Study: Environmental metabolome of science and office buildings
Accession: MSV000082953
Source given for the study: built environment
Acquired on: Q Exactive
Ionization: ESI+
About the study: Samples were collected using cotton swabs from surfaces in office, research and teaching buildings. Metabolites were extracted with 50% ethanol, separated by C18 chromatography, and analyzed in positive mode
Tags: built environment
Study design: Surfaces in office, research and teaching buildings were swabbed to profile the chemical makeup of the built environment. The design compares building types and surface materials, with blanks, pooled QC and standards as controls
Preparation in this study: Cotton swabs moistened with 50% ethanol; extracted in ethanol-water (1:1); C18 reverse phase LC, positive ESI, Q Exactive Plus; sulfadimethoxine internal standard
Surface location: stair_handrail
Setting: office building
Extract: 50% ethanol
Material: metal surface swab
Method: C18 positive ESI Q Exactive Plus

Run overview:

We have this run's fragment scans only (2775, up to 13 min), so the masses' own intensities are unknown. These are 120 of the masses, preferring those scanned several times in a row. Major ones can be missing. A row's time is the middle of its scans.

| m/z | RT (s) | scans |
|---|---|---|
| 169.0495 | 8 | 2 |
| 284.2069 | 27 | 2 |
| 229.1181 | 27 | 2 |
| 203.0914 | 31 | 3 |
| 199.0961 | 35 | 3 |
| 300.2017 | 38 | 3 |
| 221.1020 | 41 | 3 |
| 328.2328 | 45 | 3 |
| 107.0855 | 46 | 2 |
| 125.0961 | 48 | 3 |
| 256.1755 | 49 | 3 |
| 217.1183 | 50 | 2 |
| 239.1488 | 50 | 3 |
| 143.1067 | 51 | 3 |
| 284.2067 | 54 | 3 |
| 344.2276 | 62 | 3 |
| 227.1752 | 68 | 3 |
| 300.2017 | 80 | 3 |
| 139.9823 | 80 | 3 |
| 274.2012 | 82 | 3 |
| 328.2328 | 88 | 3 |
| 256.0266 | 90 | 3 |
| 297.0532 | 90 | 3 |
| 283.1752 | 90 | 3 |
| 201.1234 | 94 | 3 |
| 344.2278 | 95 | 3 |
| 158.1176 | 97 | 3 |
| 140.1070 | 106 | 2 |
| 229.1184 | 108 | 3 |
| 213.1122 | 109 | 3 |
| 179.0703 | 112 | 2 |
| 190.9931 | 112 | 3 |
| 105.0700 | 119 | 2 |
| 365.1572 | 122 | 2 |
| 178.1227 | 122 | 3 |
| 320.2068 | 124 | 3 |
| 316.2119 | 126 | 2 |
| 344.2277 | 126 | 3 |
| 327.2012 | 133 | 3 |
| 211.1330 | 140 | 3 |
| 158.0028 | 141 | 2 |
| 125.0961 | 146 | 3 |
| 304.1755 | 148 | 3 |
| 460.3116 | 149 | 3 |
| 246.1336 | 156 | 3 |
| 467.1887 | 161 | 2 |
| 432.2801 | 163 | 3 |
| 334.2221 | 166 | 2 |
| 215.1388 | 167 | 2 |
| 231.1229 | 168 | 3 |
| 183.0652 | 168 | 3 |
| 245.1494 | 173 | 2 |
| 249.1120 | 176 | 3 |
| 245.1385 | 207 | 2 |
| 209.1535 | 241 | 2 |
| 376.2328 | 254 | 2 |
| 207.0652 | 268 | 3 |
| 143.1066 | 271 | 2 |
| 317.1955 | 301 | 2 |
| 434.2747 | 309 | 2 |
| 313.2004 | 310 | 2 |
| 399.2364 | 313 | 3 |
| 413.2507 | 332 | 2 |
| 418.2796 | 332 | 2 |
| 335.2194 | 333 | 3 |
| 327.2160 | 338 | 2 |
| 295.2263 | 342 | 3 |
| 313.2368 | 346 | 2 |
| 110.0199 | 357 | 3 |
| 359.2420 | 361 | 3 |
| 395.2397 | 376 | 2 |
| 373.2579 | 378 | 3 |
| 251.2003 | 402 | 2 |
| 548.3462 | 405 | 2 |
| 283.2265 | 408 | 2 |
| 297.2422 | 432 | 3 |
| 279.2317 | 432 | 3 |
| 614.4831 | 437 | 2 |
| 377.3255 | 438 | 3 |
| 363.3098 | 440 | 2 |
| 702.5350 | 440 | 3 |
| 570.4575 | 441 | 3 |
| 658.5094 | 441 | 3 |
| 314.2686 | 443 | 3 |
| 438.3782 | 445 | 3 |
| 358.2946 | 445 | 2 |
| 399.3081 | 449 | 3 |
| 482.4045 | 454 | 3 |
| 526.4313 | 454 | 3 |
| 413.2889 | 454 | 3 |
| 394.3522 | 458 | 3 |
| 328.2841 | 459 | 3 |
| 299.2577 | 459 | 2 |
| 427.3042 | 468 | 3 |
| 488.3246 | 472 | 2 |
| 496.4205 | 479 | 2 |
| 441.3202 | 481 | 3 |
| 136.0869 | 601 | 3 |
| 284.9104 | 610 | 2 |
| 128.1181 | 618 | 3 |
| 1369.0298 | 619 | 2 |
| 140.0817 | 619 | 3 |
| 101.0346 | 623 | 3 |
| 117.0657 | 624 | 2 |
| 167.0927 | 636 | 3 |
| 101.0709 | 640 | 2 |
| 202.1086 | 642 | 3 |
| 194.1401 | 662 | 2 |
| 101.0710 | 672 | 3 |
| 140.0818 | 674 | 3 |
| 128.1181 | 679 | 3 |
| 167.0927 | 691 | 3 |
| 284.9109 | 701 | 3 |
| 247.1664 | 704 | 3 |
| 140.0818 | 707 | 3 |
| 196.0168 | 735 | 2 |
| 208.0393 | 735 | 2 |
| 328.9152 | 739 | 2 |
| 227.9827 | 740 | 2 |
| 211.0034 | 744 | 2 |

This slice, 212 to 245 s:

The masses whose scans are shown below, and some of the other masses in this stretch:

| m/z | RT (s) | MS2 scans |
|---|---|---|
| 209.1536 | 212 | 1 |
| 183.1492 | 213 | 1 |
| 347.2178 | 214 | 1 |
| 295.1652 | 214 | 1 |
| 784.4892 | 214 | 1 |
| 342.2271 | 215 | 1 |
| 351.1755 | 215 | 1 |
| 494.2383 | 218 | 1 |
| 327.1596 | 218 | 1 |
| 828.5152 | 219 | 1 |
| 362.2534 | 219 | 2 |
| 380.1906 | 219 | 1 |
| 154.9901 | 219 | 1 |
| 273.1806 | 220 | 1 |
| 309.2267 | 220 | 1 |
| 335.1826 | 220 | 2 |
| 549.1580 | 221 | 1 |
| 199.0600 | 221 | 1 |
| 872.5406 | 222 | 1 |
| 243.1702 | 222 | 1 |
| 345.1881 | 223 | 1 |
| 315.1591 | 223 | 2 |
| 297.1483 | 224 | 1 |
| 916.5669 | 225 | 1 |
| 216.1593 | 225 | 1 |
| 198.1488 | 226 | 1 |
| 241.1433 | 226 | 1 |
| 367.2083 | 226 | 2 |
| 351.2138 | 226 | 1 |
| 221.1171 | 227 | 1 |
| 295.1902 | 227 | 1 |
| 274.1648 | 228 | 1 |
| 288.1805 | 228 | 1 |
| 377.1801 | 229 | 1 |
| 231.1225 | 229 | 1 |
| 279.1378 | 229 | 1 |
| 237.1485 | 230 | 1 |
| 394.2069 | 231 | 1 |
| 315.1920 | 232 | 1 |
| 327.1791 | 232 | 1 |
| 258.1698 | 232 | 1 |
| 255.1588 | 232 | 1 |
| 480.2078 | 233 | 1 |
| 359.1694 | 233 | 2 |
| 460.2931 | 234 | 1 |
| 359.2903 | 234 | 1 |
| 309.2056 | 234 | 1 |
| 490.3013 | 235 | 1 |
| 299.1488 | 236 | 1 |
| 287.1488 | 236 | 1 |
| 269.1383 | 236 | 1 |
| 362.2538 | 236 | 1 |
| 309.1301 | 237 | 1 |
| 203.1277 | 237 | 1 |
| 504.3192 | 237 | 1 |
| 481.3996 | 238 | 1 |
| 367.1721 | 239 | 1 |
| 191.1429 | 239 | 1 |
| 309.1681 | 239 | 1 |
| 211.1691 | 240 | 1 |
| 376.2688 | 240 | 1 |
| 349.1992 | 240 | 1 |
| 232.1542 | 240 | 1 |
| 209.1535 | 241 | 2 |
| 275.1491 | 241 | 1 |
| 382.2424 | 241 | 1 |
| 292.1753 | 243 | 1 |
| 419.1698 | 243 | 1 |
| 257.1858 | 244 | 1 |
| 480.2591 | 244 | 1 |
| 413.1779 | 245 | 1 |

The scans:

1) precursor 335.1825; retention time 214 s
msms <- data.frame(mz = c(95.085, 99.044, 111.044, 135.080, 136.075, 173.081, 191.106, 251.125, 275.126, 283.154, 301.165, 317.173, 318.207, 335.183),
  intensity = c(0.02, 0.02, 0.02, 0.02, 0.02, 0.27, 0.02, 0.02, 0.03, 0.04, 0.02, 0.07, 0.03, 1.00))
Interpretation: Likely formula C17H28O5 ([M+Na]+, ion C17H28NaO5+). Confidence 0.90.
Assigned peaks:
95.085 C7H11+
99.044 C5H7O2+
111.044 C6H7O2+
135.080 C9H11O+
173.081 C8H13O4+
191.106 C12H15O2+
251.125 C12H20NaO4+
275.126 C14H20NaO4+
283.154 C15H23O5+
317.173 C17H26NaO4+
335.183 C17H28NaO5+ precursor

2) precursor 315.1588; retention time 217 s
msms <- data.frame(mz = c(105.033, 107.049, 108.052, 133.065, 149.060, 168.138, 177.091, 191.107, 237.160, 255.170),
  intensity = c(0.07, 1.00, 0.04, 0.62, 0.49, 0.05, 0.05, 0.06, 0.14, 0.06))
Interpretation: [M+H]+ of C19H22O4; probably Platyphyllonol, O=C(CCc1ccc(O)cc1)CC(O)CCc1ccc(O)cc1 or a near isomer. Confidence 0.82. Class: Diarylheptanoids.
Assigned peaks:
105.033 C7H5O+
107.049 C7H7O+
133.065 C9H9O+
149.060 C9H9O2+
177.091 C11H13O2+
191.107 C12H15O2+
Candidates for C19H22O4 [M+H]+, with the chance of each:
Platyphyllonol, O=C(CCc1ccc(O)cc1)CC(O)CCc1ccc(O)cc1 (0.23)
other (0.77)

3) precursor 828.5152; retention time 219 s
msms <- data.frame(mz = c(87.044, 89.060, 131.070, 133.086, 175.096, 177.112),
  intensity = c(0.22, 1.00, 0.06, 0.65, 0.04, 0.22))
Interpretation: [M+NH4]+ of C36H74O19, probably OCCOCCOCCOCCOCCOCCOCCOCCOCCOCCOCCOCCOCCOCCOCCOCCOCCOCCO. Confidence 0.70.
Assigned peaks:
87.044 C4H7O2+
89.060 C4H9O2+ from *CCOCCO
131.070 C6H11O3+
133.086 C6H13O3+ from *CCOCCOCCO
175.096 C8H15O4+
177.112 C8H17O4+ from *CCOCCOCCOCCO
Candidates for C36H74O19 [M+NH4]+, with the chance of each:
OCCOCCOCCOCCOCCOCCOCCOCCOCCOCCOCCOCCOCCOCCOCCOCCOCCOCCO (0.70)
other (0.30)

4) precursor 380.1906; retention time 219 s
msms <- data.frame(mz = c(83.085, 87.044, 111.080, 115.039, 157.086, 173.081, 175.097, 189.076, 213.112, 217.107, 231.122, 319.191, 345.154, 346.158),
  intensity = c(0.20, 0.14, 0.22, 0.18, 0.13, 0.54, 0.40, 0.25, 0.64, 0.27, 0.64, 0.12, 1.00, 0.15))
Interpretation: Likely formula C16H26O9 ([M+NH4]+, ion C16H30NO9+). Confidence 0.97.
Assigned peaks:
83.085 C6H11+
87.044 C4H7O2+
111.080 C7H11O+
115.039 C5H7O3+
157.086 C8H13O3+
173.081 C8H13O4+
175.097 C8H15O4+
189.076 C8H13O5+
213.112 C11H17O4+
217.107 C10H17O5+
231.122 C11H19O5+
345.154 C16H25O8+

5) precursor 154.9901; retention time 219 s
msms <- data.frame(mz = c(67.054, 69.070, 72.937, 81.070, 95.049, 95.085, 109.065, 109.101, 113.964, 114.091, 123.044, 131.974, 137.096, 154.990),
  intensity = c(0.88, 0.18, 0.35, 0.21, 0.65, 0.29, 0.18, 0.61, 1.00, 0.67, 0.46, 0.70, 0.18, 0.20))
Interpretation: Probably not a sample metabolite as such: iron adduct ion, FeC4H7N2O+. This scan alone may not settle the call. Confidence 0.87.

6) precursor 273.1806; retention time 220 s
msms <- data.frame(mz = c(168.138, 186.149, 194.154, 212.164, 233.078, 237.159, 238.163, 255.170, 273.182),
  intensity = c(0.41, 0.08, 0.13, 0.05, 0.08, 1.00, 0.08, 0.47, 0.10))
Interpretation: Likely formula C13H24N2O4 ([M+H]+, ion C13H25N2O4+). Confidence 0.80. Class: Fatty Acyls. This scan alone may not settle the call.
Assigned peaks:
168.138 C10H18NO+
186.149 C10H20NO2+
194.154 C12H20NO+
212.164 C12H22NO2+
237.159 C13H21N2O2+
255.170 C13H23N2O3+
273.182 C13H25N2O4+ precursor

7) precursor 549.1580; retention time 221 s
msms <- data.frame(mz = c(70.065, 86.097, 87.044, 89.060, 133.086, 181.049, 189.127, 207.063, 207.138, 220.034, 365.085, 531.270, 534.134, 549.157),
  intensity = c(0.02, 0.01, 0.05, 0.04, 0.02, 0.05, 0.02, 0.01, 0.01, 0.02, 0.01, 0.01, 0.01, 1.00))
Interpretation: Fragments with one fitting formula: 133.086 C6H13O3+, 89.060 C4H9O2+, 87.044 C4H7O2+, 86.097 C5H12N+, 70.065 C4H8N+. Often a marker: 133.086 (polyethylene glycol unit), 89.060 (polyethylene glycol unit), 86.097 (leucine or isoleucine immonium); isomers are possible. No formula scored well. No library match.

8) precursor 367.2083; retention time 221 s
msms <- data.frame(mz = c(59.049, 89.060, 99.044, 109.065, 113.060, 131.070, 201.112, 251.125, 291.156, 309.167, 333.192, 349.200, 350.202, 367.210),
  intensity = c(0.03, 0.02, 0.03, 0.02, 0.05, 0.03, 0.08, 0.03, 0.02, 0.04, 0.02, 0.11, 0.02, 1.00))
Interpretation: Best ion formula, uncertain: C18H32NaO6+. Confidence 0.61.
Assigned peaks:
59.049 C3H7O+
89.060 C4H9O2+
99.044 C5H7O2+
109.065 C7H9O+
113.060 C6H9O2+
131.070 C6H11O3+
201.112 C10H17O4+
251.125 C12H20NaO4+
291.156 C15H24NaO4+
309.167 C15H26NaO5+
349.200 C18H30NaO5+
367.210 C18H32NaO6+ precursor

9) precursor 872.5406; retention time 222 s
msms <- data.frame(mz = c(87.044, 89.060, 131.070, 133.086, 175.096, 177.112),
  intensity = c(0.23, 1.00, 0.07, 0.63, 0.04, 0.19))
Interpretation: [M+NH4]+ of C38H78O20, probably OCCOCCOCCOCCOCCOCCOCCOCCOCCOCCOCCOCCOCCOCCOCCOCCOCCOCCOCCO. Confidence 0.73. Class: Organooxygen compounds.
Assigned peaks:
87.044 C4H7O2+
89.060 C4H9O2+ from *CCOCCO
131.070 C6H11O3+
133.086 C6H13O3+ from *CCOCCOCCO
175.096 C8H15O4+
177.112 C8H17O4+ from *CCOCCOCCOCCO
Candidates for C38H78O20 [M+NH4]+, with the chance of each:
OCCOCCOCCOCCOCCOCCOCCOCCOCCOCCOCCOCCOCCOCCOCCOCCOCCOCCOCCO (0.73)
other (0.27)

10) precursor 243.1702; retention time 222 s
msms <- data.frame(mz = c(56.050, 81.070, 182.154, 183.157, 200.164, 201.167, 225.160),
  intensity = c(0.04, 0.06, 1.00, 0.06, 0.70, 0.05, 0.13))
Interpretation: Likely formula C12H22N2O3 ([M+H]+, ion C12H23N2O3+). Confidence 0.90.
Assigned peaks:
56.050 C3H6N+
81.070 C6H9+
182.154 C11H20NO+
200.164 C11H22NO2+
225.160 C12H21N2O2+

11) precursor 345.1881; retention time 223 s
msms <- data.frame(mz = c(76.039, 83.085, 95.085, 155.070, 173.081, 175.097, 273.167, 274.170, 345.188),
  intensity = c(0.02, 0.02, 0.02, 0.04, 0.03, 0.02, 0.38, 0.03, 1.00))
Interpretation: Likely formula C15H30O7 ([M+Na]+, ion C15H30NaO7+). Confidence 0.91.
Assigned peaks:
83.085 C6H11+
95.085 C7H11+
155.070 C8H11O3+
173.081 C8H13O4+
175.097 C8H15O4+
273.167 C12H26NaO5+
345.188 C15H30NaO7+ precursor
Candidates for C15H30O7 [M+Na]+, with the chance of each:
CCCCOCCOCCOCCOCCOCCC(=O)O (0.45)
CC(O)COC(C)COC(C)COC(C)COCCC(=O)O (0.04)
CC(O)COC(C)COC(C)COC(C)COC(C)C(=O)O (in silico) (0.03)
CC(C)COCCOCCOCCOCCOCCC(=O)O (in silico) (0.03)
other (0.45)

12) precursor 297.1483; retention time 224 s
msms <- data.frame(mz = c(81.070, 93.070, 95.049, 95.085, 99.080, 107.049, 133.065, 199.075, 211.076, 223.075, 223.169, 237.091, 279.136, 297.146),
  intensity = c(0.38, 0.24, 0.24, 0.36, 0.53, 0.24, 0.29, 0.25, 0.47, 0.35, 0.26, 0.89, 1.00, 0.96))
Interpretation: Fragments with one fitting formula: 107.049 C7H7O+, 99.080 C6H11O+, 95.085 C7H11+, 95.049 C6H7O+, 93.070 C7H9+, 81.070 C6H9+. No formula scored well. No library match.

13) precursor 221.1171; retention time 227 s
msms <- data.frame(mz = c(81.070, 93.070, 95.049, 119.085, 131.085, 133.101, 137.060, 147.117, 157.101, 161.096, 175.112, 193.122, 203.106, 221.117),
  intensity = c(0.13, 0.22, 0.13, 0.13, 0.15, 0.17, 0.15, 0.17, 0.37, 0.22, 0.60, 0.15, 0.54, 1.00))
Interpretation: Likely formula C13H16O3 ([M+H]+, ion C13H17O3+). Confidence 0.76.
Assigned peaks:
81.070 C6H9+
93.070 C7H9+
95.049 C6H7O+
119.085 C9H11+
131.085 C10H11+
133.101 C10H13+
137.060 C8H9O2+
147.117 C11H15+
157.101 C12H13+
161.096 C11H13O+
175.112 C12H15O+
193.122 C12H17O2+
203.106 C13H15O2+
221.117 C13H17O3+ precursor

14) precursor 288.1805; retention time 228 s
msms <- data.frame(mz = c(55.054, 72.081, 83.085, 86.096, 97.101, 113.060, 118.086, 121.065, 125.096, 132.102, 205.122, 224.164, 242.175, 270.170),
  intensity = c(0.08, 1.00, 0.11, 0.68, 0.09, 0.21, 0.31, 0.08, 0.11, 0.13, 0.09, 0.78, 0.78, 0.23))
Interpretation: Likely formula C14H25NO5 ([M+H]+, ion C14H26NO5+). Confidence 0.99.
Assigned peaks:
55.054 C4H7+
72.081 C4H10N+
83.085 C6H11+
86.096 C5H12N+
97.101 C7H13+
113.060 C6H9O2+
118.086 C5H12NO2+
121.065 C8H9O+
125.096 C8H13O+
132.102 C6H14NO2+
205.122 C13H17O2+
224.164 C13H22NO2+
242.175 C13H24NO3+
270.170 C14H24NO4+
Candidates for C14H25NO5 [M+H]+, with the chance of each:
CC(C)C(NC(=O)CCCCCCCC(=O)O)C(=O)O (in silico) (0.18)
other (0.82)

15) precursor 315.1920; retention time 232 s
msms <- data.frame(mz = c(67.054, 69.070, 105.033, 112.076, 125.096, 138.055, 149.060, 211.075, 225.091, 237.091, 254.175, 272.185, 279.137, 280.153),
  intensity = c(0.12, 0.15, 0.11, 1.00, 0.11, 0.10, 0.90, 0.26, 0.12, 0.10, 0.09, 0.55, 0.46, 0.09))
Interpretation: Best ion formula, uncertain: C18H28NaO3+. Another ion of the same compound would help confirm this. Some main peaks are unassigned, so the spectrum may be mixed.

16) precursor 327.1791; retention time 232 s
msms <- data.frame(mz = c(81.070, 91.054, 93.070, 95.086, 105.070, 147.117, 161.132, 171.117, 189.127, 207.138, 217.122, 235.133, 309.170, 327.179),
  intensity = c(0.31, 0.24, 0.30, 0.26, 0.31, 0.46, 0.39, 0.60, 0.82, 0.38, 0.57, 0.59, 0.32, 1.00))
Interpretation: The ion is best explained as C17H27O6+.
Assigned peaks:
81.070 C6H9+
91.054 C7H7+
93.070 C7H9+
95.086 C7H11+
105.070 C8H9+
147.117 C11H15+
161.132 C12H17+
171.117 C13H15+
189.127 C13H17O+
207.138 C13H19O2+
217.122 C14H17O2+
235.133 C14H19O3+
309.170 C17H25O5+
327.179 C17H27O6+ precursor

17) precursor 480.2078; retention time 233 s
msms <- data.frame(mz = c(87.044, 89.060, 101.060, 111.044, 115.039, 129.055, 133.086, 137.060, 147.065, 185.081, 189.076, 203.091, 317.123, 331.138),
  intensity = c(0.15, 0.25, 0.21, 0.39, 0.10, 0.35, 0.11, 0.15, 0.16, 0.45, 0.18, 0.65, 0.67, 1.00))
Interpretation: Likely formula C20H30O12 ([M+NH4]+, ion C20H34NO12+). Confidence 0.98.
Assigned peaks:
87.044 C4H7O2+
89.060 C4H9O2+
101.060 C5H9O2+
111.044 C6H7O2+
115.039 C5H7O3+
129.055 C6H9O3+
133.086 C6H13O3+
137.060 C8H9O2+
147.065 C6H11O4+
185.081 C9H13O4+
189.076 C8H13O5+
203.091 C9H15O5+
317.123 C14H21O8+
331.138 C15H23O8+

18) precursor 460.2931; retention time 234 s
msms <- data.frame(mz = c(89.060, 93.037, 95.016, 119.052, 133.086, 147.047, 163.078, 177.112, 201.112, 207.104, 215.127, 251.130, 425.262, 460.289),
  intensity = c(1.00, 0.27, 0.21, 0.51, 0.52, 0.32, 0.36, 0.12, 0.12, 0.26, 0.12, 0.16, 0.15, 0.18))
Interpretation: Best ion formula, uncertain: C20H46NO8S+. This spectrum alone may not be enough to confirm it. Confidence 0.54.
Assigned peaks:
89.060 C4H9O2+
93.037 C3H9OS+
95.016 C2H7O2S+
119.052 C5H11OS+
133.086 C6H13O3+
147.047 C6H11O2S+
163.078 C7H15O2S+
177.112 C8H17O4+
201.112 C10H17O4+
207.104 C9H19O3S+
215.127 C11H19O4+
251.130 C11H23O4S+
460.289 C20H46NO8S+ precursor
Candidates for C20H42O8S [M+NH4]+, with the chance of each:
CCCCCCCCCCCCOCCOCCOCCOCCOS(=O)(=O)O (0.25)
other (0.75)

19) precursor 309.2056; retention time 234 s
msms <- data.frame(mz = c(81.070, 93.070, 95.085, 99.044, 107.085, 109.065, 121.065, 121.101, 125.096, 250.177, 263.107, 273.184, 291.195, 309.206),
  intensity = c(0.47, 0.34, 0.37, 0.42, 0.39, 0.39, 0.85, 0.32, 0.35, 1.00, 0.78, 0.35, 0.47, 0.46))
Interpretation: Best ion formula, uncertain: C18H29O4+. Confidence 0.83.
Assigned peaks:
81.070 C6H9+
93.070 C7H9+
95.085 C7H11+
99.044 C5H7O2+
107.085 C8H11+
109.065 C7H9O+
121.065 C8H9O+
121.101 C9H13+
125.096 C8H13O+
273.184 C18H25O2+
291.195 C18H27O3+
309.206 C18H29O4+ precursor

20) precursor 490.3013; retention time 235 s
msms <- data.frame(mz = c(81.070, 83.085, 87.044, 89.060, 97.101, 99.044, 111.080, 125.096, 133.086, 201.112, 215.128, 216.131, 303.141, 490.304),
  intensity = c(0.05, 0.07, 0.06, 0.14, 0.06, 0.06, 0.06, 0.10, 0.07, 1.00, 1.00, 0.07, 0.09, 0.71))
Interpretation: Ranked ion formulas (unconfirmed): C24H44NO9+, score 0.62. Assuming C24H44NO9+: fragments: 215.128 C11H19O4+, 201.112 C10H17O4+, 133.086 C6H13O3+, 125.096 C8H13O+, 111.080 C7H11O+, 99.044 C5H7O2+, 97.101 C7H13+, 89.060 C4H9O2+, 87.044 C4H7O2+, 83.085 C6H11+, 81.070 C6H9+. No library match.

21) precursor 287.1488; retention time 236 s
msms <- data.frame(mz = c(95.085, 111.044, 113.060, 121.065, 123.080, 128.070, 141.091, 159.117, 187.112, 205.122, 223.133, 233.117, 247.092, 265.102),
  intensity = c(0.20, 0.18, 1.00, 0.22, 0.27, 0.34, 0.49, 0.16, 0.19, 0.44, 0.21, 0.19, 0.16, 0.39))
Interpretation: Best ion formula, uncertain: C14H23O6+. Confidence 0.58.
Assigned peaks:
95.085 C7H11+
111.044 C6H7O2+
113.060 C6H9O2+
121.065 C8H9O+
123.080 C8H11O+
141.091 C8H13O2+
159.117 C12H15+
187.112 C13H15O+
205.122 C13H17O2+
223.133 C13H19O3+
233.117 C14H17O3+

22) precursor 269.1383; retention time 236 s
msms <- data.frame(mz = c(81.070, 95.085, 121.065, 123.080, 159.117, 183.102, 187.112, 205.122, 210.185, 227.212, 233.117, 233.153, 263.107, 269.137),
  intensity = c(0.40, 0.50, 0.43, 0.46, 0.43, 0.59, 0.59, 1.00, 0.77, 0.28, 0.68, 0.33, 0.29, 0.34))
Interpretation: Likely formula C14H20O5 ([M+H]+, ion C14H21O5+). Confidence 0.83.
Assigned peaks:
81.070 C6H9+
95.085 C7H11+
121.065 C8H9O+
123.080 C8H11O+
159.117 C12H15+
183.102 C10H15O3+
187.112 C13H15O+
205.122 C13H17O2+
233.117 C14H17O3+
269.137 C14H21O5+ precursor

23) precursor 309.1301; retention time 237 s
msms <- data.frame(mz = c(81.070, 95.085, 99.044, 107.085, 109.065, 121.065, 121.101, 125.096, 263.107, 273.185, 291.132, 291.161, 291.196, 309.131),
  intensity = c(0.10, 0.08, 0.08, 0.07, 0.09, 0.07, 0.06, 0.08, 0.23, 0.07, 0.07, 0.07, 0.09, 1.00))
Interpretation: Best ion formula, uncertain: C14H22NaO6+. Confidence 0.63.
Assigned peaks:
81.070 C6H9+
95.085 C7H11+
99.044 C5H7O2+
107.085 C8H11+
109.065 C7H9O+
121.065 C8H9O+
121.101 C9H13+
125.096 C8H13O+
309.131 C14H22NaO6+ precursor

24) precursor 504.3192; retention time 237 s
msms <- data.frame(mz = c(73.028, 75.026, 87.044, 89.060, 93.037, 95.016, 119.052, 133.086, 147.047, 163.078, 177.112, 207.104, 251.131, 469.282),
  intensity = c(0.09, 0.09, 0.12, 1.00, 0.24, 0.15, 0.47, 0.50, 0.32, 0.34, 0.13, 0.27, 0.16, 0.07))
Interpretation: Fragments with one fitting formula: 133.086 C6H13O3+, 89.060 C4H9O2+, 87.044 C4H7O2+, 73.028 C3H5O2+. Often a marker: 133.086 (polyethylene glycol unit), 89.060 (polyethylene glycol unit); isomers are possible. No formula scored well. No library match.

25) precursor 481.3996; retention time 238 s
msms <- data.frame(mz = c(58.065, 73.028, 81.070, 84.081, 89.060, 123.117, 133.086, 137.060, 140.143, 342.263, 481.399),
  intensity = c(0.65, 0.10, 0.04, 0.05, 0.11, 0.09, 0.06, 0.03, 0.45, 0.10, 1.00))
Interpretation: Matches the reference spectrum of Bis(2,2,6,6-tetramethyl-4-piperidyl)sebacate. Formula C28H52N2O4, ion [M+H]+, structure CC1(C)CC(OC(=O)CCCCCCCCC(=O)OC2CC(C)(C)NC(C)(C)C2)CC(C)(C)N1.
Assigned peaks:
58.065 C3H8N+
73.028 C3H5O2+
81.070 C6H9+
84.081 C5H10N+ tetrahydropyridinium (piperidine type)
123.117 C9H15+
140.143 C9H18N+ from *C1CC(C)(C)NC(C)(C)C1
342.263 C19H36NO4+ from *OC(=O)CCCCCCCCC(=O)OC1CC(C)(C)NC(C)(C)C1
481.399 C28H53N2O4+ precursor

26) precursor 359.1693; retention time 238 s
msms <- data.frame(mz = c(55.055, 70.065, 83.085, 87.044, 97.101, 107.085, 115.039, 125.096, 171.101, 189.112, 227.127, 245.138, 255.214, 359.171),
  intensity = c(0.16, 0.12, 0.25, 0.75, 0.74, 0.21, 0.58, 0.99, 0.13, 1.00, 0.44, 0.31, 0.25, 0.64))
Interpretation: Formula only (level 4): C17H26O8, [M+H]+.
Assigned peaks:
55.055 C4H7+
83.085 C6H11+
87.044 C4H7O2+
97.101 C7H13+
107.085 C8H11+
115.039 C5H7O3+
125.096 C8H13O+
171.101 C9H15O3+
189.112 C9H17O4+
227.127 C12H19O4+
245.138 C12H21O5+
359.171 C17H27O8+ precursor

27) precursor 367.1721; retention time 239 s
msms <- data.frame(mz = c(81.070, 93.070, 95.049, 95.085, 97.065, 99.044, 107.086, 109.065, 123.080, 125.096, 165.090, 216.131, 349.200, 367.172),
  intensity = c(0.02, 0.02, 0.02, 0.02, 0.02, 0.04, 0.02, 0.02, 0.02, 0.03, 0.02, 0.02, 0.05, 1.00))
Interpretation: Best ion formula, uncertain: C17H28NaO7+. This spectrum alone may not be enough to confirm it. Confidence 0.69.
Assigned peaks:
81.070 C6H9+
93.070 C7H9+
95.049 C6H7O+
95.085 C7H11+
97.065 C6H9O+
99.044 C5H7O2+
107.086 C8H11+
109.065 C7H9O+
123.080 C8H11O+
125.096 C8H13O+
165.090 C10H13O2+
367.172 C17H28NaO7+ precursor

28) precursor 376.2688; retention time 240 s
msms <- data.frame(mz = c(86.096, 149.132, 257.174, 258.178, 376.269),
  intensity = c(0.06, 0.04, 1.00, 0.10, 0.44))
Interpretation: Best ion formula, uncertain: C19H38NO6+. Confidence 0.56.
Assigned peaks:
86.096 C5H12N+
149.132 C11H17+
257.174 C14H25O4+
376.269 C19H38NO6+ precursor

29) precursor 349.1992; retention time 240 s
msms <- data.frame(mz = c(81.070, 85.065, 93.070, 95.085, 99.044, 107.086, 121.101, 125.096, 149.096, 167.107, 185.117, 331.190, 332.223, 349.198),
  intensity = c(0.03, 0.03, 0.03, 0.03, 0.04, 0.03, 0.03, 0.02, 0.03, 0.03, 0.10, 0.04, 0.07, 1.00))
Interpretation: Mass differences fit H2O to 331.190. Fragments with one fitting formula: 149.096 C10H13O+, 125.096 C8H13O+, 121.101 C9H13+, 107.086 C8H11+, 99.044 C5H7O2+, 95.085 C7H11+, 93.070 C7H9+, 85.065 C5H9O+, 81.070 C6H9+. No formula scored well. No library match.

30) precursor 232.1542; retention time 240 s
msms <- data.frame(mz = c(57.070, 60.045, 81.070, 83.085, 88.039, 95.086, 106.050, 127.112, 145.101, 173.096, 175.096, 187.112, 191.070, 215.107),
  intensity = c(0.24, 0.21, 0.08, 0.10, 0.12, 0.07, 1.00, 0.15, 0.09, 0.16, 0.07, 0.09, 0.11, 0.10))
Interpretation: Best ion formula, uncertain: C11H22NO4+. This spectrum alone may not be enough to confirm it. Confidence 0.74.
Assigned peaks:
57.070 C4H9+
60.045 C2H6NO+
81.070 C6H9+
83.085 C6H11+
88.039 C3H6NO2+
95.086 C7H11+
106.050 C3H8NO3+
127.112 C8H15O+
175.096 C8H15O4+

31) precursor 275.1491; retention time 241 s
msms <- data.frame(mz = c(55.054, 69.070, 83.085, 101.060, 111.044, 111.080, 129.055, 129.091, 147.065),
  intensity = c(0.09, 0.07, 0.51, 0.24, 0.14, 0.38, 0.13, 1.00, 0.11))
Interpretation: Likely formula C13H22O6 ([M+H]+, ion C13H23O6+). Confidence 0.96.
Assigned peaks:
55.054 C4H7+
69.070 C5H9+
83.085 C6H11+
101.060 C5H9O2+
111.044 C6H7O2+
111.080 C7H11O+
129.055 C6H9O3+
129.091 C7H13O2+
147.065 C6H11O4+

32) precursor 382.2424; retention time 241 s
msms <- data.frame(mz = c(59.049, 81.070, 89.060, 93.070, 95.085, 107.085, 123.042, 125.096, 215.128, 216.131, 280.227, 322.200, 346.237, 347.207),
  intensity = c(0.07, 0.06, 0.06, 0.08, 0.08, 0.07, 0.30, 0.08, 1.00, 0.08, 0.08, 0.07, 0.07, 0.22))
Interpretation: The ion is C17H36NO8+. This scan alone may not settle the call. Some main peaks are unassigned, so the spectrum may be mixed.

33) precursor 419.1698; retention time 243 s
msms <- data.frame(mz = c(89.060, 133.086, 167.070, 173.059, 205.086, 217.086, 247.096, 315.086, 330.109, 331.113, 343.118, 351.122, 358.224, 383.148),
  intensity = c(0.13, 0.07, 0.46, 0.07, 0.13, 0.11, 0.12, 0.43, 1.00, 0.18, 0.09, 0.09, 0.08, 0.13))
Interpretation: [M+H]+ of C22H26O8; probably syringaresinol, COc1cc(C2OCC3C(c4cc(OC)c(O)c(OC)c4)OCC23)cc(OC)c1O or a near isomer. Confidence 0.77.
Assigned peaks:
89.060 C4H9O2+
133.086 C6H13O3+
167.070 C9H11O3+
173.059 C11H9O2+
205.086 C12H13O3+
217.086 C13H13O3+
247.096 C14H15O4+
315.086 C17H15O6+
330.109 C18H18O6+•
343.118 C19H19O6+
351.122 C21H19O5+
383.148 C22H23O6+
Candidates for C22H26O8 [M+H]+, with the chance of each:
syringaresinol, COc1cc(C2OCC3C(c4cc(OC)c(O)c(OC)c4)OCC23)cc(OC)c1O (0.32)
other (0.68)

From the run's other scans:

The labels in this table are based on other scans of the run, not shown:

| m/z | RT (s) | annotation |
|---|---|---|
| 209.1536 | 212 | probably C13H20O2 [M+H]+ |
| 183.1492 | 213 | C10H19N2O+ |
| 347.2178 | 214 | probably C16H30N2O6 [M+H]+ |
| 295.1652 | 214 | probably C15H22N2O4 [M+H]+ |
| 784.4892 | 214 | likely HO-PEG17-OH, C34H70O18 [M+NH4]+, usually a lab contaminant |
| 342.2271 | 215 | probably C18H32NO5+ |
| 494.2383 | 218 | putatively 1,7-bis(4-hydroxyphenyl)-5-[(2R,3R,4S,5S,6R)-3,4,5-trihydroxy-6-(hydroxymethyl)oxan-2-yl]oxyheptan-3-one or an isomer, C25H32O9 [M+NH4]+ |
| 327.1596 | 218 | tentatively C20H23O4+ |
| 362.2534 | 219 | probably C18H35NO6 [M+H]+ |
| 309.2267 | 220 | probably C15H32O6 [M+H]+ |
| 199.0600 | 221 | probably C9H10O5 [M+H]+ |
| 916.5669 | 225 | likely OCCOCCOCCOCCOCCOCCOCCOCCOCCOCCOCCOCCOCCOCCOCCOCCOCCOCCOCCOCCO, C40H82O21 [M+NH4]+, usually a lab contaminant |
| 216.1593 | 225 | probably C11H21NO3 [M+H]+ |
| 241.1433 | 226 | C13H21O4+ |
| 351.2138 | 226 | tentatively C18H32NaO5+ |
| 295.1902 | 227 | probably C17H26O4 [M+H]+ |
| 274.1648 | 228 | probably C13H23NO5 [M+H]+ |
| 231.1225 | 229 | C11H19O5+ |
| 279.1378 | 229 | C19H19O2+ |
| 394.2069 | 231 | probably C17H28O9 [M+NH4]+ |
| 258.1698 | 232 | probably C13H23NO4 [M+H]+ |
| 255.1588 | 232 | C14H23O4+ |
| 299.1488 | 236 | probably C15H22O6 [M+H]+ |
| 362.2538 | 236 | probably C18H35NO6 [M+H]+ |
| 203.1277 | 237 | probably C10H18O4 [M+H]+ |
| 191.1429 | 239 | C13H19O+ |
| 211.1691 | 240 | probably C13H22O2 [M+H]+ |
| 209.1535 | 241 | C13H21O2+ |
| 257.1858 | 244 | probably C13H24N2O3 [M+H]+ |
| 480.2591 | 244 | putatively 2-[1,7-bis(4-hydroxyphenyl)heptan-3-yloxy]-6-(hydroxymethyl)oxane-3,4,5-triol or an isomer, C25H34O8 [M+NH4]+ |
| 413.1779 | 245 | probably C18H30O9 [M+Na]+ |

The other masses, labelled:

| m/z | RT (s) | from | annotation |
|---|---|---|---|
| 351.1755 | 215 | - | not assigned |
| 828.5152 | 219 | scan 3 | likely OCCOCCOCCOCCOCCOCCOCCOCCOCCOCCOCCOCCOCCOCCOCCOCCOCCOCCO, C36H74O19 [M+NH4]+, usually a lab contaminant |
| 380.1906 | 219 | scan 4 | probably C16H26O9 [M+NH4]+ |
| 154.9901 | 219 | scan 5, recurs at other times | probably an iron adduct ion (perhaps background, or a peak's tail) |
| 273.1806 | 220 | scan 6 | probably C13H24N2O4 [M+H]+ |
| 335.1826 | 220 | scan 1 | probably C17H28O5 [M+Na]+ |
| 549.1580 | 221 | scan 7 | not assigned |
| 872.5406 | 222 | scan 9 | likely OCCOCCOCCOCCOCCOCCOCCOCCOCCOCCOCCOCCOCCOCCOCCOCCOCCOCCOCCO, C38H78O20 [M+NH4]+, usually a lab contaminant |
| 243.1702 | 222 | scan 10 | probably C12H22N2O3 [M+H]+ |
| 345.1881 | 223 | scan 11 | probably C15H30O7 [M+Na]+ |
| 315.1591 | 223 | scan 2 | likely Platyphyllonol or an isomer, C19H22O4 [M+H]+ |
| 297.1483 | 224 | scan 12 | not assigned |
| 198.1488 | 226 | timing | probably [M+H-H2O]+ of the molecule that gives 216.1593 (C11H21NO3) |
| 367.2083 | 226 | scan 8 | tentatively C18H32NaO6+ |
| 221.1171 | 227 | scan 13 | probably C13H16O3 [M+H]+ |
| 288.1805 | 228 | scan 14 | probably C14H25NO5 [M+H]+ |
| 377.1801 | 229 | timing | probably [M+H]+ of the molecule that gives 394.2069 (C17H28O9) |
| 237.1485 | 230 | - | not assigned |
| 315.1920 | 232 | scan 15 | tentatively C18H28NaO3+ (the spectrum may be mixed) |
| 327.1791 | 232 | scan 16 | C17H27O6+ |
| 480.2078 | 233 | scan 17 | probably C20H30O12 [M+NH4]+ |
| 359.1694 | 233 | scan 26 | probably C17H26O8 [M+H]+ |
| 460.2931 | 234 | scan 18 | tentatively C20H46NO8S+ |
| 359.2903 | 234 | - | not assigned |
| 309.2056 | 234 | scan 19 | tentatively C18H29O4+ |
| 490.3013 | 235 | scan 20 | not assigned |
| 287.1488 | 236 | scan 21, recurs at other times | tentatively C14H23O6+ (perhaps background, or a peak's tail) |
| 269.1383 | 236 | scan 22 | probably C14H20O5 [M+H]+ |
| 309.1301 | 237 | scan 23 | tentatively C14H22NaO6+ |
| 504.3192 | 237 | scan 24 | not assigned |
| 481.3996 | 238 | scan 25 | putatively Bis(2,2,6,6-tetramethyl-4-piperidyl)sebacate, C28H52N2O4 [M+H]+, usually a lab contaminant |
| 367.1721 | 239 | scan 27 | tentatively C17H28NaO7+ |
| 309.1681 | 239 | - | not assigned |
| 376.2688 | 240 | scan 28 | tentatively C19H38NO6+ |
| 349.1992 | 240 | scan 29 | not assigned |
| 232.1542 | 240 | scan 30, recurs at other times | tentatively C11H22NO4+ (perhaps background, or a peak's tail) |
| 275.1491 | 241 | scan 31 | probably C13H22O6 [M+H]+ |
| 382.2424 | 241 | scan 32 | probably C17H36NO8+ (the spectrum may be mixed) |
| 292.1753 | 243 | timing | probably [M+NH4]+ of the molecule that gives 275.1491 (C13H22O6) |
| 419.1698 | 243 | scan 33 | likely syringaresinol or an isomer, C22H26O8 [M+H]+ |

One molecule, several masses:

- At 225 s, 2 masses probably come from one molecule, C11H21NO3: 216.1593 [M+H]+ and 198.1488 [M+H-H2O]+.
- At 231 s, 2 masses probably come from one molecule, C17H28O9: 394.2069 [M+NH4]+ and 377.1801 [M+H]+.
- At 241 s, 2 masses probably come from one molecule, C13H22O6: 275.1491 [M+H]+ and 292.1753 [M+NH4]+.